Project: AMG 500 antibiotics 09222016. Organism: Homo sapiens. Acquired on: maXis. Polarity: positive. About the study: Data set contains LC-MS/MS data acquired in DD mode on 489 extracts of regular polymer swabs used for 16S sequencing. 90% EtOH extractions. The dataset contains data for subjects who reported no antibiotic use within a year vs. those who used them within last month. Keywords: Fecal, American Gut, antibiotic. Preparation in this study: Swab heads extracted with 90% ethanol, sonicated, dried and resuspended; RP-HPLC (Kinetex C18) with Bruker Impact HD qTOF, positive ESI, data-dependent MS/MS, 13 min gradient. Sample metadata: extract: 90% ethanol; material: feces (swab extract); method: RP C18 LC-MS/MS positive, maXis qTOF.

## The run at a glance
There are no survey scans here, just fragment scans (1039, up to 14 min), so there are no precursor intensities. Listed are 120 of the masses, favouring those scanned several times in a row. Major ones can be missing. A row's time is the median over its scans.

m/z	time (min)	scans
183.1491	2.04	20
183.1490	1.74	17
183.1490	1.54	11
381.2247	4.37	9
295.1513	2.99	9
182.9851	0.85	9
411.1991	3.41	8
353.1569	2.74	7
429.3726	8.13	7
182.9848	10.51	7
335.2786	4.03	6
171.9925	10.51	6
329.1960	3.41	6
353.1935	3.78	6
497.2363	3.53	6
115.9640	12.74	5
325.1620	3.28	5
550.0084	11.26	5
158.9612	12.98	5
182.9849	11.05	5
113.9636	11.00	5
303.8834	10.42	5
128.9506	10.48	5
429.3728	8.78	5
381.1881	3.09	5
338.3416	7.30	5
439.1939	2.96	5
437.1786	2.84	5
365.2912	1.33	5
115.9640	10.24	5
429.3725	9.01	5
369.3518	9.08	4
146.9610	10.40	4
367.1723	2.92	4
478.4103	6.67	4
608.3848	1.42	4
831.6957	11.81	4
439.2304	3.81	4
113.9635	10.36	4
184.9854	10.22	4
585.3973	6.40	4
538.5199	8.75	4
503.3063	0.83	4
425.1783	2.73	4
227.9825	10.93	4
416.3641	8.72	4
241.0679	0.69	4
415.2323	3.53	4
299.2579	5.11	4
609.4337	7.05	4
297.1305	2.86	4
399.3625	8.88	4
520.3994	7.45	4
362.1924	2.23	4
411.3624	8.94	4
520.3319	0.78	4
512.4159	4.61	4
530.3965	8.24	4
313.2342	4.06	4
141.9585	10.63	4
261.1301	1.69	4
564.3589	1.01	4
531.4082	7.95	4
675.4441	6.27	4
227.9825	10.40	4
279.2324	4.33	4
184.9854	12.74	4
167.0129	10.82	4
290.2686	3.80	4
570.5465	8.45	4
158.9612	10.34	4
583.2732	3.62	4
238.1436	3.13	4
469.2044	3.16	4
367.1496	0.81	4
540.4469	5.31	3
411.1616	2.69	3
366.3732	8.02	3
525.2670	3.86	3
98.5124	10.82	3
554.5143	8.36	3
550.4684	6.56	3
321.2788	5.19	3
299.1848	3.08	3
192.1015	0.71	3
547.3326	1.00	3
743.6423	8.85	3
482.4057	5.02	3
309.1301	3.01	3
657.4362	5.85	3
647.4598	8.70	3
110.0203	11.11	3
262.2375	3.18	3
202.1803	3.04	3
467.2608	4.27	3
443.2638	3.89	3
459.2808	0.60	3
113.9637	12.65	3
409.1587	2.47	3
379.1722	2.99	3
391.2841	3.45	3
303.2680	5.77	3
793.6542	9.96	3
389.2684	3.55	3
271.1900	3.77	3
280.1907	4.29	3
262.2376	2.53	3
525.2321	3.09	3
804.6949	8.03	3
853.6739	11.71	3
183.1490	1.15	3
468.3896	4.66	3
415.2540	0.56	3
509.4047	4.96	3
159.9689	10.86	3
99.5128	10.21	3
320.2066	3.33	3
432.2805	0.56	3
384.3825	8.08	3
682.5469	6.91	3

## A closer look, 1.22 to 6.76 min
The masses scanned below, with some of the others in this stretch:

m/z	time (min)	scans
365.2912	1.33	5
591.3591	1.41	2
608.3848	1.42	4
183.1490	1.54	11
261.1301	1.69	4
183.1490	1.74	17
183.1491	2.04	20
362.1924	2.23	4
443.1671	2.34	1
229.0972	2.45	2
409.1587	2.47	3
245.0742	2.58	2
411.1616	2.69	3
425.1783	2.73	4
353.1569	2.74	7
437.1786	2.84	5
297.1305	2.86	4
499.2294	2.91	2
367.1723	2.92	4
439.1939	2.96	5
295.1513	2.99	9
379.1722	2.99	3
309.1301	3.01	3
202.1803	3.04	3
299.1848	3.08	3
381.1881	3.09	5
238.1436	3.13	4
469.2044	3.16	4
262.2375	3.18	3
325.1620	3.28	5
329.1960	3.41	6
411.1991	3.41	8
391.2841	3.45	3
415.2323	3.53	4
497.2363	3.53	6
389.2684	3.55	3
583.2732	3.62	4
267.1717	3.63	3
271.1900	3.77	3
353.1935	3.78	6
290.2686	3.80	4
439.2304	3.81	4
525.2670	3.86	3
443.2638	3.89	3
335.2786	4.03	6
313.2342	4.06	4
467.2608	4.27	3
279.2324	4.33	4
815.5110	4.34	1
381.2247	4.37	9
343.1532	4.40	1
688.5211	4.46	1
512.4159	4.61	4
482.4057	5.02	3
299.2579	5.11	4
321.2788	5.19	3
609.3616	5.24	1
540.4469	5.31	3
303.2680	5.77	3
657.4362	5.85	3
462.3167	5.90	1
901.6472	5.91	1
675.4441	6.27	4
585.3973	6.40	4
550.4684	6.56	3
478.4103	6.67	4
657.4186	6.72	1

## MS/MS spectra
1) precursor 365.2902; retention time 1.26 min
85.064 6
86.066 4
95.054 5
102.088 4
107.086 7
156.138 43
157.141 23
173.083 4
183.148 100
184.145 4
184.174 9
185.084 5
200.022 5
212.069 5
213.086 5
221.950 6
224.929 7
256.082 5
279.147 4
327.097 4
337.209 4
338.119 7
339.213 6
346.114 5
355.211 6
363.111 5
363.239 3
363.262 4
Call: Composition C20H37N4O2+; not identified further. A better scan would help confirm this. Estimated probability 0.93.
Peak assignments:
- 85.064 = C5H9O+
- 107.086 = C8H11+
- 156.138 = C9H18NO+
- 183.148 = C10H19N2O+

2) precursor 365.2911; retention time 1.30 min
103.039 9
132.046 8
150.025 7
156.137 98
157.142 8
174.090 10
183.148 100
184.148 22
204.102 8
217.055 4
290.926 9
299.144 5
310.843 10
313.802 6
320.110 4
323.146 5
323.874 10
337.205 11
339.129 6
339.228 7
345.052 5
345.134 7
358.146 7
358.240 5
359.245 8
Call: Best ion formula, uncertain: C20H37N4O2+. Another ion of the same compound would help confirm this. Estimated probability 0.69.
Peak assignments:
- 156.137 = C9H18NO+
- 183.148 = C10H19N2O+

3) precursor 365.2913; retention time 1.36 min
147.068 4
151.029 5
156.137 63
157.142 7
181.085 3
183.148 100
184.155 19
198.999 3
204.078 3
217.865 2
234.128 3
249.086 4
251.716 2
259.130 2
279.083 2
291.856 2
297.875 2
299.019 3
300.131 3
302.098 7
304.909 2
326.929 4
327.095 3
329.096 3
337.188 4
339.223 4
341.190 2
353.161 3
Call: Possibly a dimer of the ion at 183.148. Ranked ion formulas (unconfirmed): C20H37N4O2+ 0.10.

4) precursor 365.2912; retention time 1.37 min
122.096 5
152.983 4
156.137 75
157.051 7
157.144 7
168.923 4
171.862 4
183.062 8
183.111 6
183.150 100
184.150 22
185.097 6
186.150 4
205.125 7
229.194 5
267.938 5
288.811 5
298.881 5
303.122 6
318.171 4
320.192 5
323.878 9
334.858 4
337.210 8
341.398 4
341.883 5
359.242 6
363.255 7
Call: Best ion formula, uncertain: C20H37N4O2+. Another ion of the same compound would help confirm this. Estimated probability 0.68.
Peak assignments:
- 122.096 = C8H12N+
- 156.137 = C9H18NO+
- 157.144 = C7H17N4+
- 183.150 = C10H19N2O+
- 186.150 = C10H20NO2+
- 229.194 = C17H25+

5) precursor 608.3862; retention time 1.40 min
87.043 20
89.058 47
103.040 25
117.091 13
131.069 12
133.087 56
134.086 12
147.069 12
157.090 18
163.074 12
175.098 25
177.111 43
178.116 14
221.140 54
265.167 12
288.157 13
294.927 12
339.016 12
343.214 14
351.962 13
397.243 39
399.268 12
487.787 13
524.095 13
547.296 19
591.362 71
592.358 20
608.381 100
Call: Composition C26H58NO14+; not identified further. A better scan would help confirm this.

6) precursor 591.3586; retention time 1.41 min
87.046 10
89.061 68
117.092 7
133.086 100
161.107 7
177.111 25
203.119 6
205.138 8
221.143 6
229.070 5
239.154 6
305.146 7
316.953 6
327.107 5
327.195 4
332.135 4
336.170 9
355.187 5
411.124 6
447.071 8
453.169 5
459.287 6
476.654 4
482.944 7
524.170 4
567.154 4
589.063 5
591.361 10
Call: [M+H]+ of C26H54O14, probably HO-PEG13-OH, OCCOCCOCCOCCOCCOCCOCCOCCOCCOCCOCCOCCOCCO. Estimated probability 0.83. Likely class: Organooxygen compounds.
Ranked candidates for C26H54O14 [M+H]+:
- HO-PEG13-OH, OCCOCCOCCOCCOCCOCCOCCOCCOCCOCCOCCOCCOCCO (0.83)
- not listed (0.17)
Peak assignments:
- 89.061 = C4H9O2+ (piece *CCOCCO)
- 133.086 = C6H13O3+ (piece *CCOCCOCCO)
- 229.070 = C10H13O6+
- 591.361 = C26H55O14+ (precursor)

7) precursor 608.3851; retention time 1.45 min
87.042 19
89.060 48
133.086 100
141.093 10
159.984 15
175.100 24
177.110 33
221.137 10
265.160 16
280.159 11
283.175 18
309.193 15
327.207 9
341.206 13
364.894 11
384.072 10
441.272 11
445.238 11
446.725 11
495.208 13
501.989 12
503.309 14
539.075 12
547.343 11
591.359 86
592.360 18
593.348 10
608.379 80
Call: Elutes with scan 6, and the two masses fit one molecule, C26H54O14, as [M+H]+ there and [M+NH4]+ here. From this scan alone: Precursor loses NH3 to 591.359. Small ions: 89.060 C4H9O2+. Possible markers: 89.060 (polyethylene glycol unit). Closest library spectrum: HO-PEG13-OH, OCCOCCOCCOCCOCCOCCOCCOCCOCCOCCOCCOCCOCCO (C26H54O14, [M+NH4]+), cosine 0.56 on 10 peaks; too weak to name it.

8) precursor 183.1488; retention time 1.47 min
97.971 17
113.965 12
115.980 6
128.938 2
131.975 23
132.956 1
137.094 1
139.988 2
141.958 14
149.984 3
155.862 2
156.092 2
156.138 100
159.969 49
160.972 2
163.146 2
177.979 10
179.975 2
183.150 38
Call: Likely formula C10H18N2O ([M+H]+, ion C10H19N2O+).

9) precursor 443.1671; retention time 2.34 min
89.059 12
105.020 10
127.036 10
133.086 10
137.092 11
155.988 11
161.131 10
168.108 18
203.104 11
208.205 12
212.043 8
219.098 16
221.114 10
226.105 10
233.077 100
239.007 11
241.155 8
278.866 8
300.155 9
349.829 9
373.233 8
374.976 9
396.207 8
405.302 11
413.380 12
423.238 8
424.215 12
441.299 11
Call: Best ion formula, uncertain: C22H28NaO8+. Estimated probability 0.82.
Peak assignments:
- 89.059 = C4H9O2+
- 127.036 = C4H8NaO3+
- 133.086 = C6H13O3+
- 203.104 = C11H16NaO2+
- 219.098 = C11H16NaO3+
- 221.114 = C11H18NaO3+
- 233.077 = C11H14NaO4+
- 241.155 = C15H22NaO+

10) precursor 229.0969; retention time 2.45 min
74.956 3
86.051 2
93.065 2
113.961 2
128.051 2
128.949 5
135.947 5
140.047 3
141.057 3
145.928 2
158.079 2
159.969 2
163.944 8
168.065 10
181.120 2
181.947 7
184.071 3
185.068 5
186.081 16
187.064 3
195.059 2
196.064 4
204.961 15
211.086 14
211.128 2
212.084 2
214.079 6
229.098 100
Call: Likely formula C13H12N2O2 ([M+H]+, ion C13H13N2O2+).

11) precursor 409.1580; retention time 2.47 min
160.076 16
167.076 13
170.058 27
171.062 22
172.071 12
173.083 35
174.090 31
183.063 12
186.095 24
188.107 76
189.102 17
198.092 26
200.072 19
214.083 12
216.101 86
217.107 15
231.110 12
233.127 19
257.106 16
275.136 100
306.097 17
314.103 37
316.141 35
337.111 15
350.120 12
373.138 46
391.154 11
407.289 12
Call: Precursor loses 2 H2O to 373.138, C6H8O6 to 233.127. Small ions: 172.071 C6H10N3O3+.

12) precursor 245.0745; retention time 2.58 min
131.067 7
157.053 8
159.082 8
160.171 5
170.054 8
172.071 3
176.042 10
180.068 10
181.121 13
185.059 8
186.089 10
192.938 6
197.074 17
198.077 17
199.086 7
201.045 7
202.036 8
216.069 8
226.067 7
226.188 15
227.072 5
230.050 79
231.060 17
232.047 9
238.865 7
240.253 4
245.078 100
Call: Ranked ion formulas (unconfirmed): C13H13N2OS+ 0.17.

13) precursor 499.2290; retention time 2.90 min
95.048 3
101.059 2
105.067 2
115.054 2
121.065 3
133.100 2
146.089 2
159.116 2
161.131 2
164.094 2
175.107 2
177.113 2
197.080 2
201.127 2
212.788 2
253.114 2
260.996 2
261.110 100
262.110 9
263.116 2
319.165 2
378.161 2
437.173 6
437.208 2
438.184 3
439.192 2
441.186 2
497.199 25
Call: Best ion formula, uncertain: C26H36NaO8+. Estimated probability 0.88.
Peak assignments:
- 261.110 = C13H18NaO4+

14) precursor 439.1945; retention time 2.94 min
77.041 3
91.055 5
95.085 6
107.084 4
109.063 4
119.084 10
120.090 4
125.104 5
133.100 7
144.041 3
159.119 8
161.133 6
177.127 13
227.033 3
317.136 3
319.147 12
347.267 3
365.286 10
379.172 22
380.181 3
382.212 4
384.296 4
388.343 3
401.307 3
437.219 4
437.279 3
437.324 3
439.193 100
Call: Best ion formula, uncertain: C20H32NaO9+.

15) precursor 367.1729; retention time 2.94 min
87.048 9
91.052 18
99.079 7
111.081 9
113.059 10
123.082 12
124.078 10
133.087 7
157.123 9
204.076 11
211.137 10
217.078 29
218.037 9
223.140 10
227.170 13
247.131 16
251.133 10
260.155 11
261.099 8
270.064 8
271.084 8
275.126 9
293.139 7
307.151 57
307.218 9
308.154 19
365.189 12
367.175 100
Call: Best ion formula, uncertain: C17H28NaO7+. A better scan would help confirm this.

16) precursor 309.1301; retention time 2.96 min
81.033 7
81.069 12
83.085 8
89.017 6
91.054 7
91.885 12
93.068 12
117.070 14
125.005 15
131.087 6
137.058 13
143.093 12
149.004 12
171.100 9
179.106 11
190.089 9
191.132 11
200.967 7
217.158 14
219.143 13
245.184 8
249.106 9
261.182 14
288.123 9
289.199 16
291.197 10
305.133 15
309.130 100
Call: Best ion formula, uncertain: C14H22NaO6+. A better scan would help confirm this.

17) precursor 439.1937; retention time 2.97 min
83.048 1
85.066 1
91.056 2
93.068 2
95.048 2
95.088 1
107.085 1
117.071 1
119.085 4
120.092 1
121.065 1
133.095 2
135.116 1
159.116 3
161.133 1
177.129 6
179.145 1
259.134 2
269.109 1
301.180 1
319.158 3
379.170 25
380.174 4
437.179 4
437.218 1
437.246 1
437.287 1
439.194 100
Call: Best ion formula, uncertain: C20H32NaO9+. A better scan would help confirm this.

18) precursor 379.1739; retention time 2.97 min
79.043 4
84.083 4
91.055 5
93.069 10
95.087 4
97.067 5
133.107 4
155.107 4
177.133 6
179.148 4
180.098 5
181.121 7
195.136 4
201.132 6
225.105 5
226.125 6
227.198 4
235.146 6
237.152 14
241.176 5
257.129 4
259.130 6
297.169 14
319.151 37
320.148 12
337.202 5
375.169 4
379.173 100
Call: Composition C18H28NaO7+; not identified further. A better scan would help confirm this.

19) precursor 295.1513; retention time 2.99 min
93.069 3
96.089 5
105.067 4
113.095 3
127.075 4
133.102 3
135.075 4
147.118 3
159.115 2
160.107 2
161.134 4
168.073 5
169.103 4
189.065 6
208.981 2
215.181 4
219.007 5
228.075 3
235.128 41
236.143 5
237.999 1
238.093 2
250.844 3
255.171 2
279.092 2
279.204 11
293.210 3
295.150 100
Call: Composition C14H24NaO5+; not identified further. A better scan would help confirm this.

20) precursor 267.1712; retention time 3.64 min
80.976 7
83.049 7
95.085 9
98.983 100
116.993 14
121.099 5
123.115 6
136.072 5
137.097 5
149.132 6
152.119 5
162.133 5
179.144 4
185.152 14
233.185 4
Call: [M+H]+ of C12H27O4P; a weak lead is Tributyl phosphate, CCCCOP(=O)(OCCCC)OCCCC or something close to it. Estimated probability 0.58.
Ranked candidates for C12H27O4P [M+H]+:
- Tributyl phosphate, CCCCOP(=O)(OCCCC)OCCCC (0.17)
- not listed (0.83)
Peak assignments:
- 83.049 = C5H7O+
- 95.085 = C7H11+
- 98.983 = H4O4P+
- 149.132 = C11H17+
- 179.144 = C12H19O+

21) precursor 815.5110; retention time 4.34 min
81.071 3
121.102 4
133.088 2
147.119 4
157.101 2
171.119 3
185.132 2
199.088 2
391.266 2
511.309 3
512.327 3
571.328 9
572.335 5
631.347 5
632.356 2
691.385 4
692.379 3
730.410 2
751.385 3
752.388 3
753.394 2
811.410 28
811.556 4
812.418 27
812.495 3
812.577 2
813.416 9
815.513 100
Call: Small ions: 157.101 C12H13+, 121.102 C9H13+.

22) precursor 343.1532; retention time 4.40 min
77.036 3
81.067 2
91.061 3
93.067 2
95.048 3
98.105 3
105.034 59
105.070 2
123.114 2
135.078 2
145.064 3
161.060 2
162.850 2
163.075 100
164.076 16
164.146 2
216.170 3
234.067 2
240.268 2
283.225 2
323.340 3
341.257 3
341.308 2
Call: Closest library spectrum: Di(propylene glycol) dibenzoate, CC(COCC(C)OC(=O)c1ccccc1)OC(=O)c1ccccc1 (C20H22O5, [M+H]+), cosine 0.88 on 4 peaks; too weak to name it.

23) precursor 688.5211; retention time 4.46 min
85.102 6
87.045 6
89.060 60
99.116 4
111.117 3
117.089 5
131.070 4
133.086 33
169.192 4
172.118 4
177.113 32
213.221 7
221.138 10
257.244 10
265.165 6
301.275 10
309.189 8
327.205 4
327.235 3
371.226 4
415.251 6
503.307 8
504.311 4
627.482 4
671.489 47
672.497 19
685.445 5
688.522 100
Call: [M+NH4]+ of C34H70O12; a weak lead is CCCCCCCCCCCCOCCOCCOCCOCCOCCOCCOCCOCCOCCOCCOCCO or something close to it. Estimated probability 0.52.
Ranked candidates for C34H70O12 [M+NH4]+:
- CCCCCCCCCCCCOCCOCCOCCOCCOCCOCCOCCOCCOCCOCCOCCO (0.39)
- not listed (0.61)
Peak assignments:
- 87.045 = C4H7O2+
- 89.060 = C4H9O2+
- 99.116 = C7H15+
- 111.117 = C8H15+
- 131.070 = C6H11O3+
- 133.086 = C6H13O3+
- 177.113 = C8H17O4+
- 213.221 = C14H29O+
- 221.138 = C10H21O5+
- 265.165 = C12H25O6+
- 301.275 = C18H37O3+
- 371.226 = C16H35O9+
- 415.251 = C18H39O10+
- 503.307 = C22H47O12+
- 688.522 = C34H74NO12+ (precursor)

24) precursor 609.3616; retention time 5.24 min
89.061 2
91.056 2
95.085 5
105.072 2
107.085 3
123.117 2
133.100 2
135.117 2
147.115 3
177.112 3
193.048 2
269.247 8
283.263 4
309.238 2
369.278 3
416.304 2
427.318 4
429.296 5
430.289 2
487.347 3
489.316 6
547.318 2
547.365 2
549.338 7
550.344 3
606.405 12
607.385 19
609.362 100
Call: Best ion formula, uncertain: C33H53O10+. A better scan would help confirm this.

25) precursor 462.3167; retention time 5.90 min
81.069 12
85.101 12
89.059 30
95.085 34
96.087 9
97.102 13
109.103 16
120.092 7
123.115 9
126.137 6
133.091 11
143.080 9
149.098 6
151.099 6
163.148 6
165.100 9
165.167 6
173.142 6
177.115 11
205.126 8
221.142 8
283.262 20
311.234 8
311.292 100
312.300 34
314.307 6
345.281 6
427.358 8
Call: Small ions: 163.148 C12H19+, 97.102 C7H13+, 89.059 C4H9O2+, 85.101 C6H13+, 81.069 C6H9+. Possible markers: 89.059 (polyethylene glycol unit). Ranked ion formulas (unconfirmed): C22H44N3O7+ 0.10.

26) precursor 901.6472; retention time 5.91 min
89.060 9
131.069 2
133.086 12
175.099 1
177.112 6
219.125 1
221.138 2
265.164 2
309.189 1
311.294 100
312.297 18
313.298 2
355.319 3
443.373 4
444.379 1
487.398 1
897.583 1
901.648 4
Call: Best ion formula, uncertain: C46H93O16+. Estimated probability 0.62.
Ranked candidates for C46H92O16 [M+H]+:
- CCCCCCCCCCCCCCCCCC(=O)OCCOCCOCCOCCOCCOCCOCCOCCOCCOCCOCCOCCOCCOCCO (0.49)
- not listed (0.51)
Peak assignments:
- 89.060 = C4H9O2+
- 133.086 = C6H13O3+
- 177.112 = C8H17O4+
- 311.294 = C20H39O2+
- 901.648 = C46H93O16+ (precursor)

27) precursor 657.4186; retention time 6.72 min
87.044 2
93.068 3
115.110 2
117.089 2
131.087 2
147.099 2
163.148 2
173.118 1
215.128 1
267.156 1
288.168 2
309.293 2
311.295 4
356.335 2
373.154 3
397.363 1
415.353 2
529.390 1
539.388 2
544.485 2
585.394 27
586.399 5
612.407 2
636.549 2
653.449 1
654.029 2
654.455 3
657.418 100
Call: Small ions: 173.118 C9H17O3+, 163.148 C12H19+, 87.044 C4H7O2+.

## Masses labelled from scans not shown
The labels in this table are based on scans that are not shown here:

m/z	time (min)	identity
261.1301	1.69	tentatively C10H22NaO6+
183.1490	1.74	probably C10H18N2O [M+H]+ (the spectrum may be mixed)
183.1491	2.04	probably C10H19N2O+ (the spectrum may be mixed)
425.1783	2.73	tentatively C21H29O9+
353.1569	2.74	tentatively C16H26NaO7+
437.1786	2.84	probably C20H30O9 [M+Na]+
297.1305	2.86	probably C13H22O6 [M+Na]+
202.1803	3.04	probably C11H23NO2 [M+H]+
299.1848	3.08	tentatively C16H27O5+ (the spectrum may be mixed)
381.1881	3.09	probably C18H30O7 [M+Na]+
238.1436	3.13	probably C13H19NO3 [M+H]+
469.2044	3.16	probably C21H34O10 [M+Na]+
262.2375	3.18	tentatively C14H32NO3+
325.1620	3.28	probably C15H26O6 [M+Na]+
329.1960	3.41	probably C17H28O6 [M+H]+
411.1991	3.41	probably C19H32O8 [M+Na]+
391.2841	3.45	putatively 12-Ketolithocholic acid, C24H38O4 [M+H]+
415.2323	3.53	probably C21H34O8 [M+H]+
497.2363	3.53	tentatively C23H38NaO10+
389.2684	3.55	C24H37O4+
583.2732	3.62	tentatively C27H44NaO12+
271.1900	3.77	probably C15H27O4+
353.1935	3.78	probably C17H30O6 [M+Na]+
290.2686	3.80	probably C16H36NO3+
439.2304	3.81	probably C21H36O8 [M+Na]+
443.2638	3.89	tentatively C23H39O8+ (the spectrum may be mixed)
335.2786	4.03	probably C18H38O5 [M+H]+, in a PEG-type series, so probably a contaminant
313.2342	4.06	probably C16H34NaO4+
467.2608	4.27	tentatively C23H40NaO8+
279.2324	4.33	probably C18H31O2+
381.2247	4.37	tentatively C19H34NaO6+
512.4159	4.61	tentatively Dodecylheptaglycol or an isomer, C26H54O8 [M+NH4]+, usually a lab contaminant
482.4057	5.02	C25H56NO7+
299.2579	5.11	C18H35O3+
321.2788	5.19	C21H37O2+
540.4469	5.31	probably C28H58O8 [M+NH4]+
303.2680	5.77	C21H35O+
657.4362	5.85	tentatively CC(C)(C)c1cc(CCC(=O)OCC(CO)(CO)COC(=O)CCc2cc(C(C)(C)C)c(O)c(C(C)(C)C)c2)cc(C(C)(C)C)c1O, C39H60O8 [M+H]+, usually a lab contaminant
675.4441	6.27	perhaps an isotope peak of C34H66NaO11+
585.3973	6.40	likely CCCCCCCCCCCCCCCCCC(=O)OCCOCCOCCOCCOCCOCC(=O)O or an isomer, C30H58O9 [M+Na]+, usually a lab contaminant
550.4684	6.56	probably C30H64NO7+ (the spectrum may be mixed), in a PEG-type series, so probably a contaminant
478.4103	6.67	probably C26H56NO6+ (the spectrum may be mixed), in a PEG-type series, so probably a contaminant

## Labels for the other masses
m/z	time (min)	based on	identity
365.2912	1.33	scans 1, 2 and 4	probably C20H37N4O2+
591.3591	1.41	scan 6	likely HO-PEG13-OH, C26H54O14 [M+H]+, usually a lab contaminant
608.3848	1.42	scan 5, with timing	probably [M+NH4]+ of the molecule that gives 591.3591 (likely HO-PEG13-OH), usually a lab contaminant
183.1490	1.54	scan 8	probably C10H18N2O [M+H]+
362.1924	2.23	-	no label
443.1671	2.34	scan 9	tentatively C22H28NaO8+
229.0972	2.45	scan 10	probably C13H12N2O2 [M+H]+
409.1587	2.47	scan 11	no label
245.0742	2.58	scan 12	no label
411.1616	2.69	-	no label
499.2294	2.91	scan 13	tentatively C26H36NaO8+
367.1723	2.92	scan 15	tentatively C17H28NaO7+
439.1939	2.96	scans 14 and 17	tentatively C20H32NaO9+
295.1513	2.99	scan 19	probably C14H24NaO5+
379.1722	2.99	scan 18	probably C18H28NaO7+
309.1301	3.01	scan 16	tentatively C14H22NaO6+
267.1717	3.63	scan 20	tentatively Tributyl phosphate or an isomer, C12H27O4P [M+H]+, usually a lab contaminant
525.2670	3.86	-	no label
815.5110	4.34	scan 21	no label
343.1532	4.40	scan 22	no label
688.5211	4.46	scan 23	tentatively CCCCCCCCCCCCOCCOCCOCCOCCOCCOCCOCCOCCOCCOCCOCCO or an isomer, C34H70O12 [M+NH4]+, usually a lab contaminant
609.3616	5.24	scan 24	tentatively C33H53O10+
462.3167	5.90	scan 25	no label
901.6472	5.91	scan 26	tentatively C46H93O16+
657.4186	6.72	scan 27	no label

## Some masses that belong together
- At 1.41 min, 2 masses probably come from one molecule, likely HO-PEG13-OH (C26H54O14), usually a lab contaminant: 591.3591 [M+H]+ and 608.3848 [M+NH4]+.